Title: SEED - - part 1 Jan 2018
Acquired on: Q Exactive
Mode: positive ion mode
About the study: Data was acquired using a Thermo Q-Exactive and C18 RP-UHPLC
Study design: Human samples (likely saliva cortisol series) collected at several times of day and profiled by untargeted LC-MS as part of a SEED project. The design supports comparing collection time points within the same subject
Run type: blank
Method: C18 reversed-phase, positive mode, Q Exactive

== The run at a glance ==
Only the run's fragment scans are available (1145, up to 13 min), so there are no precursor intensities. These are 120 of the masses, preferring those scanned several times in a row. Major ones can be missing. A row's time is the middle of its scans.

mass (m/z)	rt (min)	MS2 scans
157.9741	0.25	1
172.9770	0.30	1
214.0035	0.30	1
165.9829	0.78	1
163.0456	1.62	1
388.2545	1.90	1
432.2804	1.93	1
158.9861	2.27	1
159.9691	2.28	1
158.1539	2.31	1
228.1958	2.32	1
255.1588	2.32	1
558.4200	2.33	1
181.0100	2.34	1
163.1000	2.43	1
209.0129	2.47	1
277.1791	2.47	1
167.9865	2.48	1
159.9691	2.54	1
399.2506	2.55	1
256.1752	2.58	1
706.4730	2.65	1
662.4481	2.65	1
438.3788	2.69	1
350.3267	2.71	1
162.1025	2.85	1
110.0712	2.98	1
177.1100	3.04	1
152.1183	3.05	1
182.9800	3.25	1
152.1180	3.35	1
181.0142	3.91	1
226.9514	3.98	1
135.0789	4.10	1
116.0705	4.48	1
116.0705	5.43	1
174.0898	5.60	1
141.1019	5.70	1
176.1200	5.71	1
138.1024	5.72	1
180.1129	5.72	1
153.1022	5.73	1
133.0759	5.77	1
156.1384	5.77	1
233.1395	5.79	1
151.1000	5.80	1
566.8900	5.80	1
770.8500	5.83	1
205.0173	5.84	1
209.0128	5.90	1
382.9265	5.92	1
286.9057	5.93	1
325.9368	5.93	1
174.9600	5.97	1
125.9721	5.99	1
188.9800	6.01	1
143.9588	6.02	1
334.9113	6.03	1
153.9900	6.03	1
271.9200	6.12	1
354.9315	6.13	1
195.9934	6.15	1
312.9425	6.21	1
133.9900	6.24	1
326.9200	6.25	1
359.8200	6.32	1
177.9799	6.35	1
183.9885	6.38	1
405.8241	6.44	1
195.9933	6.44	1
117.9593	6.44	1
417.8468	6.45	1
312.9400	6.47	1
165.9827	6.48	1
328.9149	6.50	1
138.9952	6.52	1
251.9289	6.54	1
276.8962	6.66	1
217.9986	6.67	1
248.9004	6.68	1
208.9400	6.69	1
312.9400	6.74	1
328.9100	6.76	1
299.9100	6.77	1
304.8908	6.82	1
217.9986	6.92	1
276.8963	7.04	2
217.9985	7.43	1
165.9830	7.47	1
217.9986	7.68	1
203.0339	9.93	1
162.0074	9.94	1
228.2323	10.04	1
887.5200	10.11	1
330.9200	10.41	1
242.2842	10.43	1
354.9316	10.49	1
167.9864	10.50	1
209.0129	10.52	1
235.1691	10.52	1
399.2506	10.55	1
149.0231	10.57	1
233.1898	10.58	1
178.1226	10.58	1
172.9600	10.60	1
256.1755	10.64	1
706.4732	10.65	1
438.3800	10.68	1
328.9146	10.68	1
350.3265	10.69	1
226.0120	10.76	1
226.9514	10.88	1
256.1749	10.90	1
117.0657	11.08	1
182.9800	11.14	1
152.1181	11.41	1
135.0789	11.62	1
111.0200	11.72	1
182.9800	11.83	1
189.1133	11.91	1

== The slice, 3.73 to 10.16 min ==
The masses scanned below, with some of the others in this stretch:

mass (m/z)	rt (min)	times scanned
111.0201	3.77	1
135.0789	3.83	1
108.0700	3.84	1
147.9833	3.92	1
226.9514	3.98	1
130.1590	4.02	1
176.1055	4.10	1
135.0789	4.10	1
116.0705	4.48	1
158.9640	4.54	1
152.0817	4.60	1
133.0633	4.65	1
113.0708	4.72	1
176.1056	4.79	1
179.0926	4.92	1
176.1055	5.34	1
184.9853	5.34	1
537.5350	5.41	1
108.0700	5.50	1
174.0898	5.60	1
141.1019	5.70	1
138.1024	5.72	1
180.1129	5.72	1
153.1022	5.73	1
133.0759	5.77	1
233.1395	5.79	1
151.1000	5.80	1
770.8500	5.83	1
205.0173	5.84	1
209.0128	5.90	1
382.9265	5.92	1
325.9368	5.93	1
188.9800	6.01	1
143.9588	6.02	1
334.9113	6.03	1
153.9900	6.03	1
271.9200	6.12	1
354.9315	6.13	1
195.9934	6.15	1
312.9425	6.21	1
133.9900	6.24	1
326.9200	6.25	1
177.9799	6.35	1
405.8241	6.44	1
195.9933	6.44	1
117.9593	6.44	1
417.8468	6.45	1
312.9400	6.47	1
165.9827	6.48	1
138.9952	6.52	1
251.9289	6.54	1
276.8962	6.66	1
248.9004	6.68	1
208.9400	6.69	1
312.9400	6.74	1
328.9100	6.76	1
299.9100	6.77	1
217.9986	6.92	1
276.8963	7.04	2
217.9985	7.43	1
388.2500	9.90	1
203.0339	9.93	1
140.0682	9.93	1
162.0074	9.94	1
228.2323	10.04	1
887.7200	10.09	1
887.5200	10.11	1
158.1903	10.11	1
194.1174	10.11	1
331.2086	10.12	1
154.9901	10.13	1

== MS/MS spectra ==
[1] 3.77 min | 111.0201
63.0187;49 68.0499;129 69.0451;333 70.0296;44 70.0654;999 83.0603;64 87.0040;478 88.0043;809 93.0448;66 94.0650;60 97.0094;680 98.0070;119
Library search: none. No confident formula.

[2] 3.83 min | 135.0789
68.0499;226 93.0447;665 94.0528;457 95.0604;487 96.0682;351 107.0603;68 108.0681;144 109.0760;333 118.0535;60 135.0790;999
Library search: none. No confident formula. Mass differences fit HCN to 108.0681.

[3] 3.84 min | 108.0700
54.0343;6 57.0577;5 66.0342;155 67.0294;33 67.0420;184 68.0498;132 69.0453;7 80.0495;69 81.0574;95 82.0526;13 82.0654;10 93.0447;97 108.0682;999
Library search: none. No confident formula.

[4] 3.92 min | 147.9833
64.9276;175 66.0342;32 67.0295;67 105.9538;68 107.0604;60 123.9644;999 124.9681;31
Likely inorganic or metal-containing ion. Estimated probability 0.80.

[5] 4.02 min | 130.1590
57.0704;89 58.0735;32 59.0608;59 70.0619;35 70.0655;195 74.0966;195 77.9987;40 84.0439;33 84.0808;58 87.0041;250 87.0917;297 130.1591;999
Ion formula C8H20N+; adduct and structure open.

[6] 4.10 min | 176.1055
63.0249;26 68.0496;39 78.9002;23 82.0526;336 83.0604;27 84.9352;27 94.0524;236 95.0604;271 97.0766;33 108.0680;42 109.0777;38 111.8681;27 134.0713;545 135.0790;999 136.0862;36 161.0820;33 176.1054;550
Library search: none. No confident formula.

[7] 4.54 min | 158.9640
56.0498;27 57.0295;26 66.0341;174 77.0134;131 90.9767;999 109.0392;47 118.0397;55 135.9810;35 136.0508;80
Likely salt cluster ion. A better scan would help confirm this. Estimated probability 0.78.

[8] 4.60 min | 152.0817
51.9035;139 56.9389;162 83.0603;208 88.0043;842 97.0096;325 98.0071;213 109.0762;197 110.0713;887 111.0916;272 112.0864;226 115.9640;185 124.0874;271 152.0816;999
Ion formula C7H10N3O+; adduct and structure open. A better scan would help confirm this.

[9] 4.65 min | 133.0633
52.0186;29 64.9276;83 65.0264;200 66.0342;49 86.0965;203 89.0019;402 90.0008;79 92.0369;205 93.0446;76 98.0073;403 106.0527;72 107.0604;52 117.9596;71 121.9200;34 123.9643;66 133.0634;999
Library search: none. No confident formula. Mass differences fit HCN to 106.0527.

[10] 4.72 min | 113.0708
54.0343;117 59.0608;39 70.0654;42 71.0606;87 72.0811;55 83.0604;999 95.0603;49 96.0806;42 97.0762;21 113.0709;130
C5H9N2O+; most likely C5H8N2O as [M+H]+. No structure assigned. Estimated probability 0.76.
Assigned peaks:
- 54.0343 C3H4N+ (loss of C2H5NO)
- 70.0654 C4H8N+ (loss of HNCO)
- 71.0606 C3H7N2+ (loss of C2H2O)
- 83.0604 C4H7N2+ (loss of CH2O)
- 95.0603 C5H7N2+ (loss of H2O)
- 113.0709 precursor

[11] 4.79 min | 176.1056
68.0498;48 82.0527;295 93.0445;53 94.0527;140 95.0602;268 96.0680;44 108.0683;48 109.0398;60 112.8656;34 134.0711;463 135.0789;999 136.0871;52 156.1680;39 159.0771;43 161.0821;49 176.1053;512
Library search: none. No confident formula.

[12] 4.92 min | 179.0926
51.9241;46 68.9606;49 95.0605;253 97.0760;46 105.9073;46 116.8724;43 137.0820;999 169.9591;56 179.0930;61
C8H11N4O+; most likely C8H10N4O as [M+H]+. No structure assigned. Estimated probability 0.87.
Assigned peaks:
- 95.0605 C5H7N2+ (loss of C3H4N2O)
- 97.0760 C5H9N2+ (loss of C3H2N2O)
- 137.0820 C6H9N4+ (loss of C2H2O)
- 179.0930 precursor
Possible structures for C8H10N4O [M+H]+ (probability):
- Cc1nc(N)nc2c1CCC(=O)N2: 0.08
- 1-(6,7-dihydro-5H-pyrazino[2,3-c]pyridazin-8-yl)ethanone, CC(=O)N1CCNc2ccnnc21: 0.04
- other: 0.88

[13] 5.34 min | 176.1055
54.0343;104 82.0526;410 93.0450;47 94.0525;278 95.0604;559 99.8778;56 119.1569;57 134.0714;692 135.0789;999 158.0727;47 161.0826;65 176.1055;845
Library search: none. No confident formula.

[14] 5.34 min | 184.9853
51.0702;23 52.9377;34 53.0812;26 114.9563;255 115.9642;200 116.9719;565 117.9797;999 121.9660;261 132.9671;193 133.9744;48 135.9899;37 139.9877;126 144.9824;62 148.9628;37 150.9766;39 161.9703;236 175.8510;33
Likely inorganic or metal-containing ion. Estimated probability 0.80.

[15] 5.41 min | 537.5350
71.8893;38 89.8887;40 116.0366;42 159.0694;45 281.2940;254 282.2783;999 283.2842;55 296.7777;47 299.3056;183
Tentatively N-[2-(hexadecanoylamino)ethyl]hexadecanamide, CCCCCCCCCCCCCCCC(=O)NCCNC(=O)CCCCCCCCCCCCCCC or a related isomer (C34H68N2O2, [M+H]+). Estimated probability 0.67. Class: Fatty Acyls.
Assigned peaks:
- 281.2940 C18H37N2+
- 282.2783 C18H36NO+
- 299.3056 C18H39N2O+

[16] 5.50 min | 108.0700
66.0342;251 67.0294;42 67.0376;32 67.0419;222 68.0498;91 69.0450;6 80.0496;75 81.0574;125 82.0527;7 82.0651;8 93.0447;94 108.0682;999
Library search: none. No confident formula.

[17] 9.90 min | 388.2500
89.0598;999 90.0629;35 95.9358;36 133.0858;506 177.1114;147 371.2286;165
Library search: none. Ranked ion formulas (unconfirmed): C20H38NO4S+ 0.35.

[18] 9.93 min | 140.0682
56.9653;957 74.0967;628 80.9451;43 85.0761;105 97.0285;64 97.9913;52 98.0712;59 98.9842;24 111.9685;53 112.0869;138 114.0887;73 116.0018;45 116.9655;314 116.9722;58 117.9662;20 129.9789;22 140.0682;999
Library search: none. No confident formula.

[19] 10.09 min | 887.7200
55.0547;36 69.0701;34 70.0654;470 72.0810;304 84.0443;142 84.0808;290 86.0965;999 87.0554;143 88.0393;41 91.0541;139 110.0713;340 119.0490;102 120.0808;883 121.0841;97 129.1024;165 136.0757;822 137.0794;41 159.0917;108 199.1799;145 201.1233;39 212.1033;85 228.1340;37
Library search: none. No confident formula.

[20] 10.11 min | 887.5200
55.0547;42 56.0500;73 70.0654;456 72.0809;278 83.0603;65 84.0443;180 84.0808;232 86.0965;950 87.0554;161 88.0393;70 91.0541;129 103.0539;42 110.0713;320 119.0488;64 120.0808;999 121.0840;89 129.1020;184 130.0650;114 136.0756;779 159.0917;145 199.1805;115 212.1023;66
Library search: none. No confident formula.

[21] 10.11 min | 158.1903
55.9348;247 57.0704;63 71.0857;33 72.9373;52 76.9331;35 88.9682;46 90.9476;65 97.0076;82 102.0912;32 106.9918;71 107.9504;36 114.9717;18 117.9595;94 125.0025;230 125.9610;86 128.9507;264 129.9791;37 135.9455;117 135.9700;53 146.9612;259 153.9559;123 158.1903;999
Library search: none. No confident formula.

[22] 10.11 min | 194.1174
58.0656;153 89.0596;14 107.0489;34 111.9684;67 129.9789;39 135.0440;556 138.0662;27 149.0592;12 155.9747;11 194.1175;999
Tentatively (4-carboxyphenyl)methyl-trimethylazanium, C[N+](C)(C)Cc1ccc(C(=O)O)cc1 or a related isomer (C11H16NO2, [M]+). Estimated probability 0.52.
Assigned peaks:
- 58.0656 C3H8N+ (loss of C8H8O2)
- 107.0489 C7H7O+ (loss of C4H9NO)
- 135.0440 C8H7O2+ (loss of C3H9N)
- 194.1175 precursor
Possible structures for C11H16NO2 [M]+ (probability):
- (4-carboxyphenyl)methyl-trimethylazanium, C[N+](C)(C)Cc1ccc(C(=O)O)cc1: 0.42
- (3-carboxyphenyl)methyl-trimethylazanium, C[N+](C)(C)Cc1cccc(C(=O)O)c1: 0.06
- other: 0.52

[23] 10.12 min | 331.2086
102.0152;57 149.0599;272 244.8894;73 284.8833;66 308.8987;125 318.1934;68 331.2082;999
Ion formula C15H32NaO6+; adduct and structure open. This ion alone may not settle the call.

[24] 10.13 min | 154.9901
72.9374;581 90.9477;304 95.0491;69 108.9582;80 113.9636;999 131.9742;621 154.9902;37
Likely inorganic or metal-containing ion. Estimated probability 0.80.

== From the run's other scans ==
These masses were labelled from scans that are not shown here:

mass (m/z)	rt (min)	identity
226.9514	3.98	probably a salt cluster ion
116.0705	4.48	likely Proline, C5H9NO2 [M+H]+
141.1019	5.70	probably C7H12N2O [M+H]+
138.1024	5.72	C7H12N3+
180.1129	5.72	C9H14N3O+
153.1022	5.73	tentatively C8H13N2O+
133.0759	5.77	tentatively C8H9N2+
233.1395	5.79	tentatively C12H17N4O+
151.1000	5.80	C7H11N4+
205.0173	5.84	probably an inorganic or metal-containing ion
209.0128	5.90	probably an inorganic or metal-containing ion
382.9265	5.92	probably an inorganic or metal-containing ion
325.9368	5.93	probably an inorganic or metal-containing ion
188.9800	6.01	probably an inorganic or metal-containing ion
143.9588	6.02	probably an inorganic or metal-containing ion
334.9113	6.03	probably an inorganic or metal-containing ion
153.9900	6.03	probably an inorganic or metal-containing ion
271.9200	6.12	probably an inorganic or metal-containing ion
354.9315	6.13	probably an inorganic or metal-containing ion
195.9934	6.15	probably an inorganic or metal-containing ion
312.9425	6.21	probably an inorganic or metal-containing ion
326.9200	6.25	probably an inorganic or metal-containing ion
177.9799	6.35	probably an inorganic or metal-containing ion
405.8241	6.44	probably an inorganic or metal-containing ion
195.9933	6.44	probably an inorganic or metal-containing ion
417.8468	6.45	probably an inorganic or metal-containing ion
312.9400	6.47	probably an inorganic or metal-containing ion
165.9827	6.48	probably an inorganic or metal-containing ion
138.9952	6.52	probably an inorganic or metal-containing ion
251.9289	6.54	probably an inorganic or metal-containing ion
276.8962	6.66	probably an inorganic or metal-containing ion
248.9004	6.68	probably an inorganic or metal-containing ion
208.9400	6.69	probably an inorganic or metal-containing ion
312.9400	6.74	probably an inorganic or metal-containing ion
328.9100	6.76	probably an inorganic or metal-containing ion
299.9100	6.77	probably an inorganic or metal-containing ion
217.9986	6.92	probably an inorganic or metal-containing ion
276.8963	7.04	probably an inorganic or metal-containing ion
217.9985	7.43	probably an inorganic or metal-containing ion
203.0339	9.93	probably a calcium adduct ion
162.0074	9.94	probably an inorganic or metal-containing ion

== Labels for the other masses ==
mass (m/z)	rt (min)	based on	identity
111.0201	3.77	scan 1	no label
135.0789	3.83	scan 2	no label
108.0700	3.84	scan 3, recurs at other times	no label (perhaps background, or a peak's tail)
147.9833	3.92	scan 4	probably an inorganic or metal-containing ion
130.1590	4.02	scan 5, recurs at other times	probably C8H20N+ (perhaps background, or a peak's tail)
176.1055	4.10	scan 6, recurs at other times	no label (perhaps background, or a peak's tail)
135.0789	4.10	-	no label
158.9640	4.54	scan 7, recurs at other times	probably a salt cluster ion (perhaps background, or a peak's tail)
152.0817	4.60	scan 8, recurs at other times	probably C7H10N3O+ (perhaps background, or a peak's tail)
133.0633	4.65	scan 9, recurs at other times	no label (perhaps background, or a peak's tail)
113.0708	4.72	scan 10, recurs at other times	probably C5H8N2O [M+H]+ (perhaps background, or a peak's tail)
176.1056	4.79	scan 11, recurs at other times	no label (perhaps background, or a peak's tail)
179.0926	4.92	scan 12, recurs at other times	probably C8H10N4O [M+H]+ (perhaps background, or a peak's tail)
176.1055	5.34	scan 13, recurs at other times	no label (perhaps background, or a peak's tail)
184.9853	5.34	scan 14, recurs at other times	probably an inorganic or metal-containing ion (perhaps background, or a peak's tail)
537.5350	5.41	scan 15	tentatively N-[2-(hexadecanoylamino)ethyl]hexadecanamide or an isomer, C34H68N2O2 [M+H]+, usually a lab contaminant
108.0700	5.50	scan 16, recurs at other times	no label (perhaps background, or a peak's tail)
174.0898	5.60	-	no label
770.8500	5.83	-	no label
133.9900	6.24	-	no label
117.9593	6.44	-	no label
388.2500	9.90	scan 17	no label
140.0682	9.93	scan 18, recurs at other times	no label (perhaps background, or a peak's tail)
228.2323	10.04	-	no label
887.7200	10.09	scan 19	no label
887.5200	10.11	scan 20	no label
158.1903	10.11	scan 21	no label
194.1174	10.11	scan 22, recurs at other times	tentatively (4-carboxyphenyl)methyl-trimethylazanium or an isomer, C11H16NO2 [M]+, usually a lab contaminant (perhaps background, or a peak's tail)
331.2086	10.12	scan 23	probably C15H32NaO6+
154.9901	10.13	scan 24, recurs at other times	probably an inorganic or metal-containing ion (perhaps background, or a peak's tail)